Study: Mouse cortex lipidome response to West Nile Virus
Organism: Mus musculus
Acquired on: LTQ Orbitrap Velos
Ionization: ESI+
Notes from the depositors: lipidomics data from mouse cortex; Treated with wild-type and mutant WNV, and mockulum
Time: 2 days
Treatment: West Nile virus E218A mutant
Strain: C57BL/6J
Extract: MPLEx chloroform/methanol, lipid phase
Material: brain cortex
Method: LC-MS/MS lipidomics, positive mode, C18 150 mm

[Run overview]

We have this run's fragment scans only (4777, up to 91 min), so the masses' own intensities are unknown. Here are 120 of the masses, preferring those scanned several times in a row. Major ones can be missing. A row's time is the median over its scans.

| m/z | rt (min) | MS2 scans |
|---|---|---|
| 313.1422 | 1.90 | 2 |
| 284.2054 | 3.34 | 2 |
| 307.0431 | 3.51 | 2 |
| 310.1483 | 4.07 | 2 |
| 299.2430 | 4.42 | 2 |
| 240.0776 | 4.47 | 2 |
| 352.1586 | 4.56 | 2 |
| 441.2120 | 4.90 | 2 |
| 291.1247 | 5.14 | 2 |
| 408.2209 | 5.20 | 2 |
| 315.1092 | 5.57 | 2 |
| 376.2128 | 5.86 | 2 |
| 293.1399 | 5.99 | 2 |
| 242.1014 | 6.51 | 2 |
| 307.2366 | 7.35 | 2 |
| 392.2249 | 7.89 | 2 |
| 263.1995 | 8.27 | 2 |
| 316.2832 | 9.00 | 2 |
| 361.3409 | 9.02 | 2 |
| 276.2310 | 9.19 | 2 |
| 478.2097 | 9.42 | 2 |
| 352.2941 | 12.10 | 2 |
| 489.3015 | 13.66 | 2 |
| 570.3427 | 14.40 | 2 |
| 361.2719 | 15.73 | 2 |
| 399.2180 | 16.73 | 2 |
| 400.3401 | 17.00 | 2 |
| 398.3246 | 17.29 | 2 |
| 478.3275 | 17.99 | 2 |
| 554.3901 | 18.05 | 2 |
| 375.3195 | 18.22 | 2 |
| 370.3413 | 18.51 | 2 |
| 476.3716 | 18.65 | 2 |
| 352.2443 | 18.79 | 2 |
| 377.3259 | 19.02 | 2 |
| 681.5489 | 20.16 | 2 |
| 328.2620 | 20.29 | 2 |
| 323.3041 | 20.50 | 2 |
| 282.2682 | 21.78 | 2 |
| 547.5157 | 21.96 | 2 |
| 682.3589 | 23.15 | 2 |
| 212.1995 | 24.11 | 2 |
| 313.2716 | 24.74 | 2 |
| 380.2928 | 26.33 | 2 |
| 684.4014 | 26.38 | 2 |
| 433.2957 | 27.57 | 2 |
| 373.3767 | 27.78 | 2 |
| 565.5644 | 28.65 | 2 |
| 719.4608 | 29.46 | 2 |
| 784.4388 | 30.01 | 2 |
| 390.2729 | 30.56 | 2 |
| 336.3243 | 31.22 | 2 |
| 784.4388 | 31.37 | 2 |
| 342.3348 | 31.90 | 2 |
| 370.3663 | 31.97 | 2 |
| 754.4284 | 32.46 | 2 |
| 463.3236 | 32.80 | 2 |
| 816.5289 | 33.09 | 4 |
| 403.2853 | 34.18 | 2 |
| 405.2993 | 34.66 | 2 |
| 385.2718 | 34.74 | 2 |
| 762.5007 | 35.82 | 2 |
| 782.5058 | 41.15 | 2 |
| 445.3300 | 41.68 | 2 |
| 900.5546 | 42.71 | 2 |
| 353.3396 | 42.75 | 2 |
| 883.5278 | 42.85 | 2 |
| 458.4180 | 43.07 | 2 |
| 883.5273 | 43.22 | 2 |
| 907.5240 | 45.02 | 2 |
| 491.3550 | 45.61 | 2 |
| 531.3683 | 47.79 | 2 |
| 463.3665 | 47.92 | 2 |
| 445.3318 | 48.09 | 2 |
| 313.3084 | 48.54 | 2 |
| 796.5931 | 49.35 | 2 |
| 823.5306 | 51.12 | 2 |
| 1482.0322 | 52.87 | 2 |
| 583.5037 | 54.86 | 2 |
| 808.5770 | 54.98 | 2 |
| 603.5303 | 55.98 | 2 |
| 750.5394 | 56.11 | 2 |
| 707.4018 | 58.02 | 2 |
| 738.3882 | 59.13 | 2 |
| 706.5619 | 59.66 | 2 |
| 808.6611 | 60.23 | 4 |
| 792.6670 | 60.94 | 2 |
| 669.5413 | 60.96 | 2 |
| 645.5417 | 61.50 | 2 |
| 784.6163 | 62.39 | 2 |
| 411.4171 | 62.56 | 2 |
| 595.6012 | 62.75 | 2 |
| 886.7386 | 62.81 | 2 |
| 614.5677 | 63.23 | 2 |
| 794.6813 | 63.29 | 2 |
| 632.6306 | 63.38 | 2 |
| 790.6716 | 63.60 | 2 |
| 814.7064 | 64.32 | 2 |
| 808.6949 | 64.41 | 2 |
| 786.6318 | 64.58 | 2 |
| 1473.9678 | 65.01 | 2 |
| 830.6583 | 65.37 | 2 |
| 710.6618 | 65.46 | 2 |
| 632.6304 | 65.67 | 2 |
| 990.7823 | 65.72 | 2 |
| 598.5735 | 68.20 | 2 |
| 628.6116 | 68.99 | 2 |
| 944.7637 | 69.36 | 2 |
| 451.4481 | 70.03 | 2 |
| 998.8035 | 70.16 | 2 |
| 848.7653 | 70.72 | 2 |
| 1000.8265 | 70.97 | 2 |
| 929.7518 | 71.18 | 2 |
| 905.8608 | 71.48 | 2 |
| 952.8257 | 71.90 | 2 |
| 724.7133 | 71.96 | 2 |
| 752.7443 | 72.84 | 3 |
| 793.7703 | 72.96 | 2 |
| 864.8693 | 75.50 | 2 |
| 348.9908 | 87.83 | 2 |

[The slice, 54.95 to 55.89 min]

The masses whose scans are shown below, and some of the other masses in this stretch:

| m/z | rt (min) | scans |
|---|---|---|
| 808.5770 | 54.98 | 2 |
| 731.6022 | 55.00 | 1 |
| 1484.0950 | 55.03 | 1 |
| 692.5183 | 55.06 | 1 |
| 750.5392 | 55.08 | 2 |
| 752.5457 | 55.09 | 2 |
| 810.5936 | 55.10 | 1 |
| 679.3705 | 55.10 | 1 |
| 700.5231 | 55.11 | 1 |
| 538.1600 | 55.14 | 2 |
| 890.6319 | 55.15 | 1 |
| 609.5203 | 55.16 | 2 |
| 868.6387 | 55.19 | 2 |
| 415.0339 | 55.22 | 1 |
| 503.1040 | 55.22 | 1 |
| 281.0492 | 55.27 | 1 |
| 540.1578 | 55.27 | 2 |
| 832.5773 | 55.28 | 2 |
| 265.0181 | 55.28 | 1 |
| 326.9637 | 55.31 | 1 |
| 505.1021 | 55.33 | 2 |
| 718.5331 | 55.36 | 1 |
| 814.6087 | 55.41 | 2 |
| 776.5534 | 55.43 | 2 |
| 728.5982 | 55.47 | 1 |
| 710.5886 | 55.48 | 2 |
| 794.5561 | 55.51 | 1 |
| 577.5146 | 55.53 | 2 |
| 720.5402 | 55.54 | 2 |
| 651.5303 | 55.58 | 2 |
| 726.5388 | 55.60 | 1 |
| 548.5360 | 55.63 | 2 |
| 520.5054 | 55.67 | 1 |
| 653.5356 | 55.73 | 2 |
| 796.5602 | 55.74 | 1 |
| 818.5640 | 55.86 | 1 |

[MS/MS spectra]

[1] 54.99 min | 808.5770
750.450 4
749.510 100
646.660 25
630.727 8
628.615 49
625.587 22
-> Ion formula probably C44H84NNaO8P+. This scan alone may not settle the call.
Peak assignments:
- 625.587: C41H78NaO2+
- 749.510: C41H75NaO8P+ (C3H9N lost)

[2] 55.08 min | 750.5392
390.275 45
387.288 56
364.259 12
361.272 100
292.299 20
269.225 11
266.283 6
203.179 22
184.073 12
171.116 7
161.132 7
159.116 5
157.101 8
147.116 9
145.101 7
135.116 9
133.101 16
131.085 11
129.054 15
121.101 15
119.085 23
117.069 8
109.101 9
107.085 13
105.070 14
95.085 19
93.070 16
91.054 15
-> Ion formula C43H77NO7P+; adduct and structure open. Likely class: Glycerophospholipids.
Peak assignments:
- 91.054: C7H7+
- 93.070: C7H9+
- 95.085: C7H11+
- 105.070: C8H9+
- 107.085: C8H11+
- 109.101: C8H13+
- 117.069: C9H9+
- 119.085: C9H11+
- 121.101: C9H13+
- 129.054: C6H9O3+
- 131.085: C10H11+
- 133.101: C10H13+
- 135.116: C10H15+
- 145.101: C11H13+
- 147.116: C11H15+
- 157.101: C12H13+
- 159.116: C12H15+
- 161.132: C12H17+
- 171.116: C13H15+
- 184.073: C5H15NO4P+
- 203.179: C15H23+
- 266.283: C18H36N+
- 269.225: C20H29+
- 292.299: C20H38N+
- 361.272: C23H37O3+
- 364.259: C18H39NO4P+
- 387.288: C25H39O3+
- 390.275: C20H41NO4P+

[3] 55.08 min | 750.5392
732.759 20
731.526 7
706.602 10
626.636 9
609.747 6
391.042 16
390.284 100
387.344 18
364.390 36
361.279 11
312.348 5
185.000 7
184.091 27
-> Ion formula probably C43H77NO7P+.

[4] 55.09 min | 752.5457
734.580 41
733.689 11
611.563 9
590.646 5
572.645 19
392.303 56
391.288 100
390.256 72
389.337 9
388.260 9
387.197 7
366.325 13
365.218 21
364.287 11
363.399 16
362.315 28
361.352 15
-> Ion formula probably C43H77NO7P+. What was isolated is the M+2 isotope of that ion.

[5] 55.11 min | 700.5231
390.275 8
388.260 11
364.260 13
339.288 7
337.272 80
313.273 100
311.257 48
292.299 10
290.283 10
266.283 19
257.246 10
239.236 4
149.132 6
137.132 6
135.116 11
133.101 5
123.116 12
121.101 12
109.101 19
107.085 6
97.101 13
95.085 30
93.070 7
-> C39H75NO7P+; most likely C39H74NO7P as [M+H]+. No structure assigned. Likely class: Glycerophospholipids.
Peak assignments:
- 93.070: C7H9+
- 95.085: C7H11+
- 97.101: C7H13+
- 107.085: C8H11+
- 109.101: C8H13+
- 121.101: C9H13+
- 123.116: C9H15+
- 133.101: C10H13+
- 135.116: C10H15+
- 137.132: C10H17+
- 149.132: C11H17+
- 239.236: C16H31O+
- 257.246: C16H33O2+
- 266.283: C18H36N+
- 290.283: C20H36N+
- 292.299: C20H38N+
- 311.257: C19H35O3+
- 313.273: C19H37O3+
- 337.272: C21H37O3+
- 339.288: C21H39O3+
- 364.260: C18H39NO4P+
- 388.260: C20H39NO4P+
- 390.275: C20H41NO4P+

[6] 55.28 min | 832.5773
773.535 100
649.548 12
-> Ion formula probably C46H84NNaO8P+. This scan alone may not settle the call.

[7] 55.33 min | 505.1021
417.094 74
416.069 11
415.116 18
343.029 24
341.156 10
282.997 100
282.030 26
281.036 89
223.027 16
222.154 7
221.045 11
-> Reads as siloxane background ion. This scan alone may not settle the call.

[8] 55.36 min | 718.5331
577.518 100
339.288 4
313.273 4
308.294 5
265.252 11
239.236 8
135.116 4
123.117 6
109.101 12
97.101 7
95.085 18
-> Lipid: PE 34:1 (C39H76NO8P, [M+H]+).
Peak assignments:
- 95.085: C7H11+
- 97.101: C7H13+
- 109.101: C8H13+
- 123.117: C9H15+
- 135.116: C10H15+
- 239.236: C16H31O+
- 265.252: C18H33O+
- 308.294: C20H38NO+
- 313.273: C19H37O3+
- 339.288: C21H39O3+
- 577.518: C37H69O4+

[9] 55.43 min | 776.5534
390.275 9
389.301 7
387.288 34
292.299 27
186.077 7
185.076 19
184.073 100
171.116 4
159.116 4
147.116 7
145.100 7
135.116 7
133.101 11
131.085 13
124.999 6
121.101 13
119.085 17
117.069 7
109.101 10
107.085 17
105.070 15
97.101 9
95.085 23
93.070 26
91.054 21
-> Ion formula C45H79NO7P+; adduct and structure open. Likely class: Glycerophospholipids.
Peak assignments:
- 91.054: C7H7+
- 93.070: C7H9+
- 95.085: C7H11+
- 97.101: C7H13+
- 105.070: C8H9+
- 107.085: C8H11+
- 109.101: C8H13+
- 117.069: C9H9+
- 119.085: C9H11+
- 121.101: C9H13+
- 124.999: C2H6O4P+
- 131.085: C10H11+
- 133.101: C10H13+
- 135.116: C10H15+
- 145.100: C11H13+
- 147.116: C11H15+
- 159.116: C12H15+
- 171.116: C13H15+
- 184.073: C5H15NO4P+
- 292.299: C20H38N+
- 387.288: C25H39O3+
- 390.275: C20H41NO4P+

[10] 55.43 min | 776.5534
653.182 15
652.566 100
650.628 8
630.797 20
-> Likely the lipid PE 40:5 (C45H80NO8P, [M+H-H2O]+).
Peak assignments:
- 652.566: C43H74NO3+

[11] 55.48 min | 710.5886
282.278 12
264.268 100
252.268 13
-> C42H80NO7+; most likely C42H81NO8 as [M+H-H2O]+. No structure assigned. Likely class: Sphingolipids.
Peak assignments:
- 252.268: C17H34N+
- 264.268: C18H34N+
- 282.278: C18H36NO+

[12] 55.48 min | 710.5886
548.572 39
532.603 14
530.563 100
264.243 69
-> Ion formula probably C42H80NO7+. This scan alone may not settle the call.
Peak assignments:
- 530.563: C37H72N+
- 548.572: C37H74NO+

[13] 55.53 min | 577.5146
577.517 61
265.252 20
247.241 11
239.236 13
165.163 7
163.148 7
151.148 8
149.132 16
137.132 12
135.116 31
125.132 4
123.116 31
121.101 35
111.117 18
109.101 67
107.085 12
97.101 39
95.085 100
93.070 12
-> Ion formula C37H69O4+; adduct and structure open. Likely class: Glycerolipids.
Peak assignments:
- 93.070: C7H9+
- 95.085: C7H11+
- 97.101: C7H13+
- 107.085: C8H11+
- 109.101: C8H13+
- 111.117: C8H15+
- 121.101: C9H13+
- 123.116: C9H15+
- 125.132: C9H17+
- 135.116: C10H15+
- 137.132: C10H17+
- 149.132: C11H17+
- 151.148: C11H19+
- 163.148: C12H19+
- 165.163: C12H21+
- 239.236: C16H31O+
- 247.241: C18H31+
- 265.252: C18H33O+
- 577.517: C37H69O4+ precursor

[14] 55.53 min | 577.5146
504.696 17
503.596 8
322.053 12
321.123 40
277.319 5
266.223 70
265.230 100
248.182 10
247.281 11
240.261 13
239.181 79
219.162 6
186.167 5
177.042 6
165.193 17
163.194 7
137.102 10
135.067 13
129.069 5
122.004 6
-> Ion formula C37H69O4+; adduct and structure open. This scan alone may not settle the call.

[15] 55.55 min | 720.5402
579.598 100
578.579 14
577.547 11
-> Ion formula probably C39H77NO8P+. What was isolated is the M+2 isotope of that ion.

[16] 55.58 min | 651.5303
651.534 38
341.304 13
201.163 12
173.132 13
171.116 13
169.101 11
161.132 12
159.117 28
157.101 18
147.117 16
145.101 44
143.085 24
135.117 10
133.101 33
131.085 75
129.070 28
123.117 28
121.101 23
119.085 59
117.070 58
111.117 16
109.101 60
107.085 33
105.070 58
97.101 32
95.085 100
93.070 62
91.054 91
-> C43H71O4+; most likely C43H72O5 as [M+H-H2O]+. No structure assigned. Likely class: Glycerolipids.
Peak assignments:
- 91.054: C7H7+
- 93.070: C7H9+
- 95.085: C7H11+
- 97.101: C7H13+
- 105.070: C8H9+
- 107.085: C8H11+
- 109.101: C8H13+
- 111.117: C8H15+
- 117.070: C9H9+
- 119.085: C9H11+
- 121.101: C9H13+
- 123.117: C9H15+
- 129.070: C10H9+
- 131.085: C10H11+
- 133.101: C10H13+
- 135.117: C10H15+
- 143.085: C11H11+
- 145.101: C11H13+
- 147.117: C11H15+
- 157.101: C12H13+
- 159.117: C12H15+
- 161.132: C12H17+
- 169.101: C13H13+
- 171.116: C13H15+
- 173.132: C13H17+
- 201.163: C15H21+
- 341.304: C21H41O3+
- 651.534: C43H71O4+ precursor

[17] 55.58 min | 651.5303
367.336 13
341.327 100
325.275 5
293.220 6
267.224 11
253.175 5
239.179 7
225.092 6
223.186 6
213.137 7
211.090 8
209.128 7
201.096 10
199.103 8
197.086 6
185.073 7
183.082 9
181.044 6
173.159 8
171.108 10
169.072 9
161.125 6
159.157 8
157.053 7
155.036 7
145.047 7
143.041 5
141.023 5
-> Ion formula C43H71O4+; adduct and structure open. This scan alone may not settle the call. Some main peaks are unassigned, so the spectrum may be mixed.

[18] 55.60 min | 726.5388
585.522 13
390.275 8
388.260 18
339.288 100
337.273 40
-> C41H77NO7P+; most likely C41H76NO7P as [M+H]+. No structure assigned.
Peak assignments:
- 337.273: C21H37O3+
- 339.288: C21H39O3+
- 388.260: C20H39NO4P+
- 390.275: C20H41NO4P+
- 585.522: C39H69O3+

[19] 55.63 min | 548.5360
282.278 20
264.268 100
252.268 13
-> Lipid: Cer 18:1;O2/18:0 (C36H71NO3, [M+H-H2O]+).
Peak assignments:
- 252.268: C17H34N+
- 264.268: C18H34N+
- 282.278: C18H36NO+

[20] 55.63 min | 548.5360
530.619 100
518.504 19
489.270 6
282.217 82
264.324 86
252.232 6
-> Ion formula C36H70NO2+; adduct and structure open. This scan alone may not settle the call. Some main peaks are unassigned, so the spectrum may be mixed.

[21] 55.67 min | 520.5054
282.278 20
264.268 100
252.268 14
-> Lipid: Cer 18:1;O2/16:0 (C34H67NO3, [M+H-H2O]+).
Peak assignments:
- 252.268: C17H34N+
- 264.268: C18H34N+
- 282.278: C18H36NO+

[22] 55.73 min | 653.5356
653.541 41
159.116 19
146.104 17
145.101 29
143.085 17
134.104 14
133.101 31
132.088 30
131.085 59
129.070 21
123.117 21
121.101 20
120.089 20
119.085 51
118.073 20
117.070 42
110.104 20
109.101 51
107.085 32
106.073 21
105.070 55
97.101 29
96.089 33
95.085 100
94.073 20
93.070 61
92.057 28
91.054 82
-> Small ions: 159.116 C12H15+, 145.101 C11H13+, 143.085 C11H11+, 133.101 C10H13+, 131.085 C10H11+, 129.070 C10H9+, 123.117 C9H15+, 121.101 C9H13+, 119.085 C9H11+, 117.070 C9H9+, 109.101 C8H13+, 107.085 C8H11+, 105.070 C8H9+, 97.101 C7H13+, 95.085 C7H11+, 93.070 C7H9+, 91.054 C7H7+.

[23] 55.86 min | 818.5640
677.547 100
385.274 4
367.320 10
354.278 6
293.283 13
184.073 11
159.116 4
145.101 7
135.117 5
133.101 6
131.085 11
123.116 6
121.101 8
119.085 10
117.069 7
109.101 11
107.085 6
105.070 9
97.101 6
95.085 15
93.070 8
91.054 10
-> Ion formula C47H81NO8P+; adduct and structure open. Likely class: Glycerophospholipids.
Peak assignments:
- 91.054: C7H7+
- 93.070: C7H9+
- 95.085: C7H11+
- 97.101: C7H13+
- 105.070: C8H9+
- 107.085: C8H11+
- 109.101: C8H13+
- 117.069: C9H9+
- 119.085: C9H11+
- 121.101: C9H13+
- 123.116: C9H15+
- 131.085: C10H11+
- 133.101: C10H13+
- 135.117: C10H15+
- 145.101: C11H13+
- 159.116: C12H15+
- 184.073: C5H15NO4P+
- 293.283: C20H37O+
- 354.278: C24H36NO+
- 367.320: C23H43O3+
- 385.274: C25H37O3+
- 677.547: C45H73O4+

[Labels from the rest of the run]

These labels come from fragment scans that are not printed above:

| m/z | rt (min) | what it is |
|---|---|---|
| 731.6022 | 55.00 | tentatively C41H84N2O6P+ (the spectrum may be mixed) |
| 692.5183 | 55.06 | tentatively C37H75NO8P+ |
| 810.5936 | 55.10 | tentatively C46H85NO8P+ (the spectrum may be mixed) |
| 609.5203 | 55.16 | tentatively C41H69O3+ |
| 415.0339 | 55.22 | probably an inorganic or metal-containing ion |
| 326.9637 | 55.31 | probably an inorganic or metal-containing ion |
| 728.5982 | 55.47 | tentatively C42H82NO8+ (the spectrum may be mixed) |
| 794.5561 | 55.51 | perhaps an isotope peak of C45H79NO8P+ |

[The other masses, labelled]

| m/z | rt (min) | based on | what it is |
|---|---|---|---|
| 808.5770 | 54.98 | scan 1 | tentatively C44H84NNaO8P+ |
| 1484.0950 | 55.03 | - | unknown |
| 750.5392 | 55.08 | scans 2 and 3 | C43H77NO7P+ |
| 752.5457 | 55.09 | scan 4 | perhaps an isotope peak of C43H77NO7P+ |
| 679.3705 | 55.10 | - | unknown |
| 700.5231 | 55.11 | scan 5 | probably C39H74NO7P [M+H]+ |
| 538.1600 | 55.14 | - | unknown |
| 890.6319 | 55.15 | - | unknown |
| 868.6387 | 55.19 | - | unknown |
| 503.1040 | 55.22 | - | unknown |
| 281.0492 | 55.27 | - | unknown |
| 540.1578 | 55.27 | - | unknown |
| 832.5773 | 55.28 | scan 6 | tentatively C46H84NNaO8P+ |
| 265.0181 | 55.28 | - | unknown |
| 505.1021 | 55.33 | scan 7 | probably a siloxane background ion |
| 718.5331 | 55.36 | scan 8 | PE 34:1, C39H76NO8P [M+H]+ |
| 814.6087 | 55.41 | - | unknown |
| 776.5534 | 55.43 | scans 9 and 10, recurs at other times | likely PE 40:5, C45H80NO8P [M+H-H2O]+ (perhaps background, or a peak's tail) |
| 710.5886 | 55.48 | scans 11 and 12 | probably C42H81NO8 [M+H-H2O]+ |
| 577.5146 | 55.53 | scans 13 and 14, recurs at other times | C37H69O4+ (perhaps background, or a peak's tail) |
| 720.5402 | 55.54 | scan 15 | perhaps an isotope peak of C39H77NO8P+ |
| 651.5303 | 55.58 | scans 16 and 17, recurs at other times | probably C43H72O5 [M+H-H2O]+ (perhaps background, or a peak's tail) |
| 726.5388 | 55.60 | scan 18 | probably C41H76NO7P [M+H]+ |
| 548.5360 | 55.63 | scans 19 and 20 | Cer 18:1;O2/18:0, C36H71NO3 [M+H-H2O]+ |
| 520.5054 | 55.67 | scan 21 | Cer 18:1;O2/16:0, C34H67NO3 [M+H-H2O]+ |
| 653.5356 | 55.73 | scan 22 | unknown |
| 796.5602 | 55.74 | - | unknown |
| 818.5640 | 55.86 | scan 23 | C47H81NO8P+ |